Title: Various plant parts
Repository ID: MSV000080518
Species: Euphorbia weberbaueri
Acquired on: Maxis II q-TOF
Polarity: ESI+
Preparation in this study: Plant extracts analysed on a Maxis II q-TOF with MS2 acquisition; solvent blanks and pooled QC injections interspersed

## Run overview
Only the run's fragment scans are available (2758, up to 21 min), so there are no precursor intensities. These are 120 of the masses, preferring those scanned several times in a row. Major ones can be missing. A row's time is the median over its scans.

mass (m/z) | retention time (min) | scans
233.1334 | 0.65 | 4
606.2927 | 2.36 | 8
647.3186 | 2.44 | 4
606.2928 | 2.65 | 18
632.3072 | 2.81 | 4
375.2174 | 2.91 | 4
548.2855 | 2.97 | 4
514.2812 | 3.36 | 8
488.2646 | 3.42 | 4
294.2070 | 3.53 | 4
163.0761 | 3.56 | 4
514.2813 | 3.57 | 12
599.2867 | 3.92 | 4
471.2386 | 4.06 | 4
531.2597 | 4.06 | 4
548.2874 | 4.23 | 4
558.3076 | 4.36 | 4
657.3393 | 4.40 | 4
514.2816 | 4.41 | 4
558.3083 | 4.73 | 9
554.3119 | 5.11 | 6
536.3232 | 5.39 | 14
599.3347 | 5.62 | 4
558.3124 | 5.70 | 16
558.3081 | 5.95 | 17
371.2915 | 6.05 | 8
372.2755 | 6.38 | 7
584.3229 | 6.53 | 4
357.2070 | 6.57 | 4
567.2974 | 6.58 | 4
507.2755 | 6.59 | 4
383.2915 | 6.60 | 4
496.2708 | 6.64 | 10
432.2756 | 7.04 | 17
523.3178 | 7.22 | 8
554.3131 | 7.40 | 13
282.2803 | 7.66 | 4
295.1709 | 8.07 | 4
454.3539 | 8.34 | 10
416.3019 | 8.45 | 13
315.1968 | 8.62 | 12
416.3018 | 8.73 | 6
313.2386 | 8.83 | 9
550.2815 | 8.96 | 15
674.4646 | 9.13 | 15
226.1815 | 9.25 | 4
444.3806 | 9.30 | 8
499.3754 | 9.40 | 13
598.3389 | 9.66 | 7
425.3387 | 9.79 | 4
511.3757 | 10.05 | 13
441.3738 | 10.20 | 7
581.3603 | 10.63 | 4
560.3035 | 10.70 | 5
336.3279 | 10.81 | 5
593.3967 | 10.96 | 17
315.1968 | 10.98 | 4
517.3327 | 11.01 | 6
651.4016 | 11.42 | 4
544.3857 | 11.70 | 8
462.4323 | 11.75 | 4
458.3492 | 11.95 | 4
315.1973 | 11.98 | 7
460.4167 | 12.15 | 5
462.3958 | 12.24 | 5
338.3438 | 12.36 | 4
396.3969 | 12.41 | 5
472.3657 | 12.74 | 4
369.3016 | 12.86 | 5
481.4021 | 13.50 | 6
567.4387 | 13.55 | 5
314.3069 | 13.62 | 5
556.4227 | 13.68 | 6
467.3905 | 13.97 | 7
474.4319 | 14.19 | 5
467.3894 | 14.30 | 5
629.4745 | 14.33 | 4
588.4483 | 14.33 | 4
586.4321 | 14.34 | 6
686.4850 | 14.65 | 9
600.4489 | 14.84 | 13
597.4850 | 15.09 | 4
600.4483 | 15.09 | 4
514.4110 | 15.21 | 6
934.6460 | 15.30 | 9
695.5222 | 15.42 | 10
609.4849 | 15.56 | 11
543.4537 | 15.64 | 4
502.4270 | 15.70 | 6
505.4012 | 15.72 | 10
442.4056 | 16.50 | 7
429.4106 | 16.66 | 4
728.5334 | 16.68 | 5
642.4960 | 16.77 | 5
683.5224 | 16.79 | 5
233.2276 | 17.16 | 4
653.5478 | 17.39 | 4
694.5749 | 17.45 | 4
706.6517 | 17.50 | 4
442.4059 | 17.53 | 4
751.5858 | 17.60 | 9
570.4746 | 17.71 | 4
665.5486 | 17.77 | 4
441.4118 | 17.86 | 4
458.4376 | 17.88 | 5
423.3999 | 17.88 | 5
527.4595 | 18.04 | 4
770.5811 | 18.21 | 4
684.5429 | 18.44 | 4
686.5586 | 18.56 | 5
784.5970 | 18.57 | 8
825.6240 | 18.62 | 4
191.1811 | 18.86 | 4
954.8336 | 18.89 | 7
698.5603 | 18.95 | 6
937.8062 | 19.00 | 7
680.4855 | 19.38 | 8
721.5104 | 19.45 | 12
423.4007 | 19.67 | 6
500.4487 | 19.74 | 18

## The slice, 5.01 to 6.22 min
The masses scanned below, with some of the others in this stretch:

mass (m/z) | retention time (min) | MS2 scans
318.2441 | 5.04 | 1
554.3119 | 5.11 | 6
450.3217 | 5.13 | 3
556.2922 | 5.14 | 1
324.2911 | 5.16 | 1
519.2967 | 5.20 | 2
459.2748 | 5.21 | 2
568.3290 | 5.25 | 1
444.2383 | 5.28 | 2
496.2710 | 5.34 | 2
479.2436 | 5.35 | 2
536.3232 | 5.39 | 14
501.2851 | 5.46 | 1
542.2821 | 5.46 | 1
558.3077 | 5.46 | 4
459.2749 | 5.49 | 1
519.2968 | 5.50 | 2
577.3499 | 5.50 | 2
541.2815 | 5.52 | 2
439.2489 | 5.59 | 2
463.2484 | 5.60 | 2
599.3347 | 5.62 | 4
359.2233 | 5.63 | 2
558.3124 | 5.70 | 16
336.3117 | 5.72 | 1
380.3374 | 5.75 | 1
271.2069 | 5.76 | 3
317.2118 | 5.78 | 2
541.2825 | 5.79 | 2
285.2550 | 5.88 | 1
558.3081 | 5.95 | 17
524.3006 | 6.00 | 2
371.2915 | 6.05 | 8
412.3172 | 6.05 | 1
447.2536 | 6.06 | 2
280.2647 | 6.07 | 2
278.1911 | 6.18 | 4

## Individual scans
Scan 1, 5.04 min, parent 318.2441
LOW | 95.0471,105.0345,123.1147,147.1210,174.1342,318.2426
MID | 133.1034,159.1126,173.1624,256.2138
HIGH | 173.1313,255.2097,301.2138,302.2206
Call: Composition C20H32NO2+; not identified further. Estimated probability 0.99.
Peak assignments: 318.2426: C20H32NO2+ (precursor) | 301.2138: C20H29O2+ (NH3 lost) | 255.2097: C19H27+ (CH5NO2 lost) | 173.1313: C13H17+ | 123.1147: C9H15+ | 105.0345: C7H5O+ | 95.0471: C6H7O+

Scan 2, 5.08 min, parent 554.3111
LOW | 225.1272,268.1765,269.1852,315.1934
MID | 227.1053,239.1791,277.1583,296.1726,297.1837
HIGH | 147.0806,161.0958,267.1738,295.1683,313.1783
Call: Ion C32H44NO7+, likely [M+NH4]+ of C32H40O7; structure open. Estimated probability 0.96.
Peak assignments: 315.1934: C20H27O3+ | 313.1783: C20H25O3+ | 297.1837: C20H25O2+ | 295.1683: C20H23O2+ | 277.1583: C20H21O+ | 267.1738: C19H23O+ | 239.1791: C18H23+ | 227.1053: C15H15O2+ | 225.1272: C16H17O+ | 161.0958: C11H13O+ | 147.0806: C10H11O+
Possible structures for C32H40O7 [M+NH4]+ (probability): 12% CC(=O)OC12C(OC(=O)CCCc3ccccc3)C(C)C3(O)C4C=C(C)C(=O)C4C(O)C(C)=CC3C1C2(C)C (in silico) | 88% other

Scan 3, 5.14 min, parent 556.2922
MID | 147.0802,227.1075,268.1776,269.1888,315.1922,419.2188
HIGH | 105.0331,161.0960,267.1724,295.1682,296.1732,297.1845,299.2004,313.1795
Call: Best ion formula, uncertain: C31H42NO8+. Estimated probability 0.58.
Peak assignments: 419.2188: C27H31O4+ | 315.1922: C20H27O3+ | 313.1795: C20H25O3+ | 299.2004: C20H27O2+ | 297.1845: C20H25O2+ | 295.1682: C20H23O2+ | 269.1888: C19H25O+ | 267.1724: C19H23O+ | 227.1075: C15H15O2+ | 161.0960: C11H13O+ | 147.0802: C10H11O+ | 105.0331: C7H5O+

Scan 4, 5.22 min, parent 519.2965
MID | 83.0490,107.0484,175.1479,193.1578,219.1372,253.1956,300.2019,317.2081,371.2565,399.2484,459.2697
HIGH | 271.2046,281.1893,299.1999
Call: Ion C29H43O8+, likely [M+H]+ of C29H42O8; structure open. Estimated probability 0.84.
Peak assignments: 459.2697: C27H39O6+ (C2H4O2 lost) | 399.2484: C25H35O4+ | 371.2565: C24H35O3+ | 317.2081: C20H29O3+ | 299.1999: C20H27O2+ | 281.1893: C20H25O+ | 271.2046: C19H27O+ | 253.1956: C19H25+ | 219.1372: C14H19O2+ | 193.1578: C13H21O+ | 175.1479: C13H19+ | 107.0484: C7H7O+ | 83.0490: C5H7O+

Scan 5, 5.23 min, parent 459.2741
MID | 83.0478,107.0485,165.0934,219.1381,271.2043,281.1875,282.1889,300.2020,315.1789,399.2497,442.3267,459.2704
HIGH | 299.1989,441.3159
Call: Ion C27H39O6+, likely [M+H]+ of C27H38O6; structure open. Estimated probability 0.81.
Peak assignments: 459.2704: C27H39O6+ (precursor) | 399.2497: C25H35O4+ (C2H4O2 lost) | 315.1789: C16H27O6+ | 299.1989: C20H27O2+ | 281.1875: C20H25O+ | 271.2043: C19H27O+ | 219.1381: C14H19O2+ | 107.0485: C7H7O+ | 83.0478: C5H7O+

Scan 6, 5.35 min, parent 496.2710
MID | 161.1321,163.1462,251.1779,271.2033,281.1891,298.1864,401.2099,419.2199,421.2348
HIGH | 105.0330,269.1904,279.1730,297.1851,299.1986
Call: Ion C29H38NO6+, likely [M+NH4]+ of C29H34O6; structure open. Estimated probability 0.97. Likely class: Prenol lipids.
Peak assignments: 421.2348: C27H33O4+ (C2H5NO2 lost) | 419.2199: C27H31O4+ (C2H7NO2 lost) | 401.2099: C27H29O3+ | 299.1986: C20H27O2+ | 297.1851: C20H25O2+ | 281.1891: C20H25O+ | 279.1730: C20H23O+ | 271.2033: C19H27O+ | 269.1904: C19H25O+ | 251.1779: C19H23+ | 163.1462: C12H19+ | 161.1321: C12H17+ | 105.0330: C7H5O+

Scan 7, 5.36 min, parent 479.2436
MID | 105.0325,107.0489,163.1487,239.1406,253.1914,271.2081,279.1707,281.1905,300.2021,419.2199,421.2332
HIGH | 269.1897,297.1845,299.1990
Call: Elutes with scan 6, and together they fit one molecule, C29H34O6, as [M+NH4]+ there and [M+H]+ here. So this ion is probably C29H35O6+.
Peak assignments: 421.2332: C27H33O4+ (C2H2O2 lost) | 419.2199: C27H31O4+ (C2H4O2 lost) | 299.1990: C20H27O2+ | 297.1845: C20H25O2+ | 281.1905: C20H25O+ | 279.1707: C20H23O+ | 271.2081: C19H27O+ | 269.1897: C19H25O+ | 239.1406: C17H19O+ | 163.1487: C12H19+ | 107.0489: C7H7O+ | 105.0325: C7H5O+

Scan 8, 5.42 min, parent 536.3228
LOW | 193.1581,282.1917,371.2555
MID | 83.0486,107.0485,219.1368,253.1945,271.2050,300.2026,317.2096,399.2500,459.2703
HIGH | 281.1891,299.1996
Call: Ion C29H46NO8+, likely [M+NH4]+ of C29H42O8; structure open. Estimated probability 0.99.
Peak assignments: 459.2703: C27H39O6+ (C2H7NO2 lost) | 399.2500: C25H35O4+ | 371.2555: C24H35O3+ | 317.2096: C20H29O3+ | 299.1996: C20H27O2+ | 281.1891: C20H25O+ | 271.2050: C19H27O+ | 253.1945: C19H25+ | 219.1368: C14H19O2+ | 193.1581: C13H21O+ | 107.0485: C7H7O+ | 83.0486: C5H7O+

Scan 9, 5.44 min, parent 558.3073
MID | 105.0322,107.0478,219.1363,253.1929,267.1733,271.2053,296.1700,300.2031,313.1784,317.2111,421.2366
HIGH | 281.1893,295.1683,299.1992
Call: Ion C31H44NO8+, likely [M+NH4]+ of C31H40O8; structure open. Estimated probability 0.88.
Peak assignments: 421.2366: C27H33O4+ | 317.2111: C20H29O3+ | 313.1784: C20H25O3+ | 299.1992: C20H27O2+ | 295.1683: C20H23O2+ | 281.1893: C20H25O+ | 271.2053: C19H27O+ | 267.1733: C19H23O+ | 253.1929: C19H25+ | 219.1363: C14H19O2+ | 107.0478: C7H7O+ | 105.0322: C7H5O+

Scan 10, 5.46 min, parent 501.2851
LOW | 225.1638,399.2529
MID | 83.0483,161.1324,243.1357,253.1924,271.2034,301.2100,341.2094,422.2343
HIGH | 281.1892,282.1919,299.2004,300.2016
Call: Appears at about the same time as scan 8, and together they fit one molecule, C29H42O8, as [M+NH4]+ there and [M+H-H2O]+ here. That would make the ion C29H41O7+.
Peak assignments: 399.2529: C25H35O4+ | 341.2094: C22H29O3+ | 299.2004: C20H27O2+ | 281.1892: C20H25O+ | 271.2034: C19H27O+ | 253.1924: C19H25+ | 243.1357: C16H19O2+ | 225.1638: C17H21+ | 161.1324: C12H17+ | 83.0483: C5H7O+

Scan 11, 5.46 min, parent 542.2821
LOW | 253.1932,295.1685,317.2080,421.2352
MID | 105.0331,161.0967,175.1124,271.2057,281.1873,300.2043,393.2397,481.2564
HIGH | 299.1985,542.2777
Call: Ion C31H41O8+, likely [M+H]+ of C31H40O8; structure open. The selected precursor is its M+1 isotope peak. Estimated probability 0.80.

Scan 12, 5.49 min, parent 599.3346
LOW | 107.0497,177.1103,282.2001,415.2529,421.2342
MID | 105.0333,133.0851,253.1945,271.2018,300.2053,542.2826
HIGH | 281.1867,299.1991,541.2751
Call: Best ion formula, uncertain: C33H47N2O8+. Another ion of the same compound would help confirm this. Estimated probability 0.84.
Peak assignments: 541.2751: C31H41O8+ (C2H6N2 lost) | 271.2018: C14H27N2O3+ | 253.1945: C19H25+ | 107.0497: C7H7O+ | 105.0333: C7H5O+

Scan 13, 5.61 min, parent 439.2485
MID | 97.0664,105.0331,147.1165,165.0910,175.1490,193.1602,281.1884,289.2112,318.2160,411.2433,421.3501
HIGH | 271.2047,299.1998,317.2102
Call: Ion C27H35O5+, likely [M+H]+ of C27H34O5; structure open. Estimated probability 0.84.
Peak assignments: 317.2102: C20H29O3+ | 299.1998: C20H27O2+ | 281.1884: C20H25O+ | 271.2047: C19H27O+ | 193.1602: C13H21O+ | 175.1490: C13H19+ | 165.0910: C10H13O2+ | 147.1165: C11H15+ | 105.0331: C7H5O+ | 97.0664: C6H9O+
Possible structures for C27H34O5 [M+H]+ (probability): 6% C=C1CCC2C(C=C(C)C(=O)C3(O)CC(C)C(O)C3C1OC(=O)c1ccccc1)C2(C)C | 4% 15beta-O-benzoyl-5alpha-hydroxyisolathyrol, CC1=CC2C(CC=C(C)C(O)C3C(O)C(C)CC3(OC(=O)c3ccccc3)C1=O)C2(C)C | 90% other

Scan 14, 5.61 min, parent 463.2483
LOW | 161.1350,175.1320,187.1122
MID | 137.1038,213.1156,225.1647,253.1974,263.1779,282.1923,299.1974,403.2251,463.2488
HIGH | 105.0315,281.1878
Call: Composition C29H35O5+; not identified further. Estimated probability 0.94.
Peak assignments: 463.2488: C29H35O5+ (precursor) | 403.2251: C27H31O3+ (C2H4O2 lost) | 299.1974: C20H27O2+ | 281.1878: C20H25O+ | 263.1779: C20H23+ | 253.1974: C19H25+ | 225.1647: C17H21+ | 187.1122: C13H15O+ | 175.1320: C9H19O3+ | 105.0315: C7H5O+

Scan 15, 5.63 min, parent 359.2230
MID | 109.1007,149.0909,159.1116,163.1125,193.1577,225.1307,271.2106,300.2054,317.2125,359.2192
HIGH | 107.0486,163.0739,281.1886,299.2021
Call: Ion C22H31O4+, likely [M+H]+ of C22H30O4; structure open. Estimated probability 0.77.
Peak assignments: 359.2192: C22H31O4+ (precursor) | 317.2125: C20H29O3+ (C2H2O lost) | 299.2021: C20H27O2+ (C2H4O2 lost) | 281.1886: C20H25O+ (C2H6O3 lost) | 193.1577: C13H21O+ | 163.1125: C11H15O+ | 163.0739: C10H11O2+ | 109.1007: C8H13+ | 107.0486: C7H7O+

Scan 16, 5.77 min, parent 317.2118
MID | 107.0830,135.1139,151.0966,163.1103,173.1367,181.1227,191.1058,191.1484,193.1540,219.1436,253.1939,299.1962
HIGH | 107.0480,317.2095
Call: Best ion formula, uncertain: C20H29O3+. Estimated probability 0.84.
Peak assignments: 317.2095: C20H29O3+ (precursor) | 253.1939: C19H25+ (CH2O2 + H2O lost) | 191.1058: C12H15O2+ | 181.1227: C11H17O2+ | 163.1103: C11H15O+ | 107.0480: C7H7O+

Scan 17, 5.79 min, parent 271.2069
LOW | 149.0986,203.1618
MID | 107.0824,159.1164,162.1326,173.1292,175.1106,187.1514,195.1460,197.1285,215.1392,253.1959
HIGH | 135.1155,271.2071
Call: Mass differences fit H2O to 253.1959. No formula scored well. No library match.

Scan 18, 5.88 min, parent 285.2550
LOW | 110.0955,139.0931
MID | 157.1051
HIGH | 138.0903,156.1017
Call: Ion C16H33N2O2+, likely [M+NH4]+ of C16H29NO2; structure open. Estimated probability 0.93.
Peak assignments: 156.1017: C8H14NO2+ | 138.0903: C8H12NO+ | 110.0955: C7H12N+
Possible structures for C16H29NO2 [M+NH4]+ (probability): 14% CCCCCCCCOC(=O)CCCCCCC#N (in silico) | 5% CCCCC(CC)COC(=O)CCCCCCC#N (in silico) | 81% other

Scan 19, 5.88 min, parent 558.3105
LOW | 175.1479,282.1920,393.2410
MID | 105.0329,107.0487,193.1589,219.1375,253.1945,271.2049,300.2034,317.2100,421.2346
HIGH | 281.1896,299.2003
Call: Ion C31H44NO8+, likely [M+NH4]+ of C31H40O8; structure open. Estimated probability 0.91.
Peak assignments: 421.2346: C27H33O4+ | 393.2410: C26H33O3+ | 317.2100: C20H29O3+ | 299.2003: C20H27O2+ | 281.1896: C20H25O+ | 271.2049: C19H27O+ | 253.1945: C19H25+ | 219.1375: C14H19O2+ | 193.1589: C13H21O+ | 175.1479: C13H19+ | 107.0487: C7H7O+ | 105.0329: C7H5O+

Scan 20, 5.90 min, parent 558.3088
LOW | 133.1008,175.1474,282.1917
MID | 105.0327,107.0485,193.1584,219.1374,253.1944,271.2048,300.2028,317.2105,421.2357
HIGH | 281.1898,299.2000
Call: Ion C31H44NO8+, likely [M+NH4]+ of C31H40O8; structure open. Estimated probability 0.91.
Peak assignments: 421.2357: C27H33O4+ | 317.2105: C20H29O3+ | 299.2000: C20H27O2+ | 281.1898: C20H25O+ | 271.2048: C19H27O+ | 253.1944: C19H25+ | 219.1374: C14H19O2+ | 193.1584: C13H21O+ | 175.1474: C13H19+ | 133.1008: C10H13+ | 107.0485: C7H7O+ | 105.0327: C7H5O+

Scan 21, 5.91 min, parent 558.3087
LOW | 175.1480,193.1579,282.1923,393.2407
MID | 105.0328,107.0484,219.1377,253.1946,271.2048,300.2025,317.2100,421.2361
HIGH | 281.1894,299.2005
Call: Ion C31H44NO8+, likely [M+NH4]+ of C31H40O8; structure open. Estimated probability 0.91.
Peak assignments: 421.2361: C27H33O4+ | 393.2407: C26H33O3+ | 317.2100: C20H29O3+ | 299.2005: C20H27O2+ | 281.1894: C20H25O+ | 271.2048: C19H27O+ | 253.1946: C19H25+ | 219.1377: C14H19O2+ | 193.1579: C13H21O+ | 175.1480: C13H19+ | 107.0484: C7H7O+ | 105.0328: C7H5O+

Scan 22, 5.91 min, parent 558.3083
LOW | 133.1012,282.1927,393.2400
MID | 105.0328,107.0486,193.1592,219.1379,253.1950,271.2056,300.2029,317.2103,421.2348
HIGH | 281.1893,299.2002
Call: Ion C31H44NO8+, likely [M+NH4]+ of C31H40O8; structure open. Estimated probability 0.91.
Peak assignments: 421.2348: C27H33O4+ | 393.2400: C26H33O3+ | 317.2103: C20H29O3+ | 299.2002: C20H27O2+ | 281.1893: C20H25O+ | 271.2056: C19H27O+ | 253.1950: C19H25+ | 219.1379: C14H19O2+ | 193.1592: C13H21O+ | 133.1012: C10H13+ | 107.0486: C7H7O+ | 105.0328: C7H5O+

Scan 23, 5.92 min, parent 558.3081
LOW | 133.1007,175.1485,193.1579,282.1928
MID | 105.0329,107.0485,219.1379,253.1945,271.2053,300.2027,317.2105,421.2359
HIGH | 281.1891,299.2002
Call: Ion C31H44NO8+, likely [M+NH4]+ of C31H40O8; structure open. Estimated probability 0.91.
Peak assignments: 421.2359: C27H33O4+ | 317.2105: C20H29O3+ | 299.2002: C20H27O2+ | 281.1891: C20H25O+ | 271.2053: C19H27O+ | 253.1945: C19H25+ | 219.1379: C14H19O2+ | 193.1579: C13H21O+ | 175.1485: C13H19+ | 133.1007: C10H13+ | 107.0485: C7H7O+ | 105.0329: C7H5O+

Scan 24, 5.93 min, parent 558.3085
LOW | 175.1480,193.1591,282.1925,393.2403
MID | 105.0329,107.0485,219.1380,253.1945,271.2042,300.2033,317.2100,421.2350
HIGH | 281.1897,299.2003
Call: Ion C31H44NO8+, likely [M+NH4]+ of C31H40O8; structure open. Estimated probability 0.91.
Peak assignments: 421.2350: C27H33O4+ | 393.2403: C26H33O3+ | 317.2100: C20H29O3+ | 299.2003: C20H27O2+ | 281.1897: C20H25O+ | 271.2042: C19H27O+ | 253.1945: C19H25+ | 219.1380: C14H19O2+ | 193.1591: C13H21O+ | 175.1480: C13H19+ | 107.0485: C7H7O+ | 105.0329: C7H5O+

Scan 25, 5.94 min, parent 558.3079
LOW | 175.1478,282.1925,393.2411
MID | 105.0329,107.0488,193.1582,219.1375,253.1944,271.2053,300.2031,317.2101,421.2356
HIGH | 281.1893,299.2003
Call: Ion C31H44NO8+, likely [M+NH4]+ of C31H40O8; structure open. Estimated probability 0.91.
Peak assignments: 421.2356: C27H33O4+ | 393.2411: C26H33O3+ | 317.2101: C20H29O3+ | 299.2003: C20H27O2+ | 281.1893: C20H25O+ | 271.2053: C19H27O+ | 253.1944: C19H25+ | 219.1375: C14H19O2+ | 193.1582: C13H21O+ | 175.1478: C13H19+ | 107.0488: C7H7O+ | 105.0329: C7H5O+

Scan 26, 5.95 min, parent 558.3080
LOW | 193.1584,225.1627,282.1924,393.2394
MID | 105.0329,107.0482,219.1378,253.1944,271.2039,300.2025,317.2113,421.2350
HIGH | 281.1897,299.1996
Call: Ion C31H44NO8+, likely [M+NH4]+ of C31H40O8; structure open. Estimated probability 0.91.
Peak assignments: 421.2350: C27H33O4+ | 393.2394: C26H33O3+ | 317.2113: C20H29O3+ | 299.1996: C20H27O2+ | 281.1897: C20H25O+ | 271.2039: C19H27O+ | 253.1944: C19H25+ | 225.1627: C17H21+ | 219.1378: C14H19O2+ | 193.1584: C13H21O+ | 107.0482: C7H7O+ | 105.0329: C7H5O+

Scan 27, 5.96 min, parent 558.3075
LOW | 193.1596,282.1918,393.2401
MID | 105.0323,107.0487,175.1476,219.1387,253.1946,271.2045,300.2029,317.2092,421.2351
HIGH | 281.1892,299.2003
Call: Ion C31H44NO8+, likely [M+NH4]+ of C31H40O8; structure open. Estimated probability 0.91.
Peak assignments: 421.2351: C27H33O4+ | 393.2401: C26H33O3+ | 317.2092: C20H29O3+ | 299.2003: C20H27O2+ | 281.1892: C20H25O+ | 271.2045: C19H27O+ | 253.1946: C19H25+ | 219.1387: C14H19O2+ | 193.1596: C13H21O+ | 175.1476: C13H19+ | 107.0487: C7H7O+ | 105.0323: C7H5O+

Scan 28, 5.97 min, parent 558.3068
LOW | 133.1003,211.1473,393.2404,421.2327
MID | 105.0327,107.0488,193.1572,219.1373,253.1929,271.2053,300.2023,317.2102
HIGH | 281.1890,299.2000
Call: Ion C31H44NO8+, likely [M+NH4]+ of C31H40O8; structure open. Estimated probability 0.91.
Peak assignments: 421.2327: C27H33O4+ | 393.2404: C26H33O3+ | 317.2102: C20H29O3+ | 299.2000: C20H27O2+ | 281.1890: C20H25O+ | 271.2053: C19H27O+ | 253.1929: C19H25+ | 219.1373: C14H19O2+ | 211.1473: C16H19+ | 193.1572: C13H21O+ | 133.1003: C10H13+ | 107.0488: C7H7O+ | 105.0327: C7H5O+

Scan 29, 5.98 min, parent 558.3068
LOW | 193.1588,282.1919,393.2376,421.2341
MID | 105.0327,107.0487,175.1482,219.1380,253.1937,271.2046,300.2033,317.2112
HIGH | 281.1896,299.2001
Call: Ion C31H44NO8+, likely [M+NH4]+ of C31H40O8; structure open. Estimated probability 0.91.
Peak assignments: 421.2341: C27H33O4+ | 393.2376: C26H33O3+ | 317.2112: C20H29O3+ | 299.2001: C20H27O2+ | 281.1896: C20H25O+ | 271.2046: C19H27O+ | 253.1937: C19H25+ | 219.1380: C14H19O2+ | 193.1588: C13H21O+ | 175.1482: C13H19+ | 107.0487: C7H7O+ | 105.0327: C7H5O+

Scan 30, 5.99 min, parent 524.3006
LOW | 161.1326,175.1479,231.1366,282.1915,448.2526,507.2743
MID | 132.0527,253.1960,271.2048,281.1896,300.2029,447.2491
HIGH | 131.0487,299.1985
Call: Ion C31H42NO6+, likely [M+NH4]+ of C31H38O6; structure open. Estimated probability 0.98.
Peak assignments: 447.2491: C29H35O4+ (C2H7NO2 lost) | 299.1985: C20H27O2+ | 281.1896: C20H25O+ | 271.2048: C19H27O+ | 253.1960: C19H25+ | 231.1366: C15H19O2+ | 161.1326: C12H17+ | 131.0487: C9H7O+

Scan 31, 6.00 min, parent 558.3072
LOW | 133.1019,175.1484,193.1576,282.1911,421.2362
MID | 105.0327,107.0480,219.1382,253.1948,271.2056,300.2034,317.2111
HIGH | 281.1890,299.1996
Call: Ion C31H44NO8+, likely [M+NH4]+ of C31H40O8; structure open. Estimated probability 0.91.
Peak assignments: 421.2362: C27H33O4+ | 317.2111: C20H29O3+ | 299.1996: C20H27O2+ | 281.1890: C20H25O+ | 271.2056: C19H27O+ | 253.1948: C19H25+ | 219.1382: C14H19O2+ | 193.1576: C13H21O+ | 175.1484: C13H19+ | 133.1019: C10H13+ | 107.0480: C7H7O+ | 105.0327: C7H5O+

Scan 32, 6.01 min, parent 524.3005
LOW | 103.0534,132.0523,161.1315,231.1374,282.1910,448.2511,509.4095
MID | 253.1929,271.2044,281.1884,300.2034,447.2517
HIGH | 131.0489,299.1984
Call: [M+NH4]+ of C31H38O6; a weak lead is C=C1CCC2C(C=C(C)C(=O)C3(OC(C)=O)CC(C)C(OC(=O)C=Cc4ccccc4)C3C1O)C2(C)C or something close to it. Estimated probability 0.50.
Peak assignments: 448.2511: C28H34NO4+ (C3H8O2 lost) | 447.2517: C29H35O4+ (C2H7NO2 lost) | 299.1984: C20H27O2+ | 281.1884: C20H25O+ | 271.2044: C19H27O+ | 253.1929: C19H25+ | 231.1374: C15H19O2+ | 131.0489: C9H7O+

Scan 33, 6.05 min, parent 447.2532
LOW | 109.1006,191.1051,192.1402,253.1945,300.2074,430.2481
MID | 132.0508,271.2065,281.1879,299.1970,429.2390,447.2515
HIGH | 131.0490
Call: Best ion formula, uncertain: C29H35O4+. May be an in-source fragment. Estimated probability 0.68.
Peak assignments: 447.2515: C29H35O4+ (precursor) | 429.2390: C29H33O3+ (H2O lost) | 299.1970: C20H27O2+ | 281.1879: C20H25O+ | 271.2065: C19H27O+ | 131.0490: C9H7O+

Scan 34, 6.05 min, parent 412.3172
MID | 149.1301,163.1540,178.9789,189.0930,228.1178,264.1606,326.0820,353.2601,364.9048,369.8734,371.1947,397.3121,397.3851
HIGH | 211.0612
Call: Composition C22H42N3O4+; not identified further. Another ion of the same compound would help confirm this. Some main peaks are unassigned, so the spectrum may be mixed.

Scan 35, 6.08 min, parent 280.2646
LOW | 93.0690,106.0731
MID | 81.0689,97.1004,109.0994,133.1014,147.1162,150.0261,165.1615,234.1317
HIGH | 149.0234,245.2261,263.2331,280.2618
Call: Best ion formula, uncertain: C18H34NO+.

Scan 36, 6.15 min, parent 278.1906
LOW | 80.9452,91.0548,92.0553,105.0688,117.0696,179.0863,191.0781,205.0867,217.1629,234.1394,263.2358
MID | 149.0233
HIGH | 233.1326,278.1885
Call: Composition C20H24N+; not identified further. Estimated probability 1.00. Likely class: Dibenzocycloheptenes.
Peak assignments: 278.1885: C20H24N+ (precursor) | 233.1326: C18H17+ (C2H7N lost) | 179.0863: C14H11+ (C6H13N lost) | 117.0696: C9H9+ | 105.0688: C8H9+ | 91.0548: C7H7+

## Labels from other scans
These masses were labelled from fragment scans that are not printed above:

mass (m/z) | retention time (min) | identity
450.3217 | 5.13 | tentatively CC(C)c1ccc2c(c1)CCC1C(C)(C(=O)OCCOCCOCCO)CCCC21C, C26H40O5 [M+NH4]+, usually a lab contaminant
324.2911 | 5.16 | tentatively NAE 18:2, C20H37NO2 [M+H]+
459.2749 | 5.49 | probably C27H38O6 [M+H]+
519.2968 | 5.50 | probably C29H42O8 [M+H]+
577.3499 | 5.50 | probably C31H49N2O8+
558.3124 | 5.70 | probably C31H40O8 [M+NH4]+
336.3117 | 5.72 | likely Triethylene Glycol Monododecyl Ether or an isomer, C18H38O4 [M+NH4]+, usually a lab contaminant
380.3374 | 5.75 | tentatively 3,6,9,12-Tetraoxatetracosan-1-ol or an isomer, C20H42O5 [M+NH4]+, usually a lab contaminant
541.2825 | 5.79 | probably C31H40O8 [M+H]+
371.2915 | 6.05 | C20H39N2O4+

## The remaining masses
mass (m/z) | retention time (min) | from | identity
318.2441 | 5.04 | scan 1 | C20H32NO2+
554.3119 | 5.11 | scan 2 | probably C32H40O7 [M+NH4]+
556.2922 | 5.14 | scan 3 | tentatively C31H42NO8+
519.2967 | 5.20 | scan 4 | probably C29H42O8 [M+H]+
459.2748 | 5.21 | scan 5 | probably C27H38O6 [M+H]+
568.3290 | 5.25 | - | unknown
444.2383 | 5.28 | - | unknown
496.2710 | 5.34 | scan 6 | probably C29H34O6 [M+NH4]+
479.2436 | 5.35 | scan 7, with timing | probably [M+H]+ of the molecule that gives 496.2710 (C29H34O6)
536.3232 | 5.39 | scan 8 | probably C29H42O8 [M+NH4]+
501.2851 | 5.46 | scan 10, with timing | probably [M+H-H2O]+ of the molecule that gives 536.3232 (C29H42O8)
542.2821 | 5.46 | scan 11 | perhaps an isotope peak of C31H41O8+
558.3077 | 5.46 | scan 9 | probably C31H40O8 [M+NH4]+
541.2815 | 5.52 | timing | probably [M+H]+ of the molecule that gives 558.3077 (C31H40O8)
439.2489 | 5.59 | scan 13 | probably C27H34O5 [M+H]+
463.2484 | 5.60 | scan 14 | C29H35O5+
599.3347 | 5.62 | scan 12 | tentatively C33H47N2O8+
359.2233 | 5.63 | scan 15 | probably C22H30O4 [M+H]+
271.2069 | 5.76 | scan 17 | unknown
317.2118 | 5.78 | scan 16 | tentatively C20H29O3+
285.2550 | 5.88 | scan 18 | probably C16H29NO2 [M+NH4]+
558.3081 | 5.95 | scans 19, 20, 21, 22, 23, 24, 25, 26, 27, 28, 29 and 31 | probably C31H40O8 [M+NH4]+
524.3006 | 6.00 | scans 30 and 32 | tentatively C=C1CCC2C(C=C(C)C(=O)C3(OC(C)=O)CC(C)C(OC(=O)C=Cc4ccccc4)C3C1O)C2(C)C or an isomer, C31H38O6 [M+NH4]+
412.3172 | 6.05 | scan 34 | probably C22H42N3O4+ (the spectrum may be mixed)
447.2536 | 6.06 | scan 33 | tentatively C29H35O4+
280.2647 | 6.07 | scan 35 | tentatively C18H34NO+
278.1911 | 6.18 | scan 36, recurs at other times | C20H24N+ (perhaps background, or a peak's tail)

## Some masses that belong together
- At 5.34 min, 2 masses probably come from one molecule, C29H34O6: 496.2710 [M+NH4]+ and 479.2436 [M+H]+.
- At 5.39 min, 2 masses probably come from one molecule, C29H42O8: 536.3232 [M+NH4]+ and 501.2851 [M+H-H2O]+.
- At 5.46 min, 2 masses probably come from one molecule, C31H40O8: 558.3077 [M+NH4]+ and 541.2815 [M+H]+.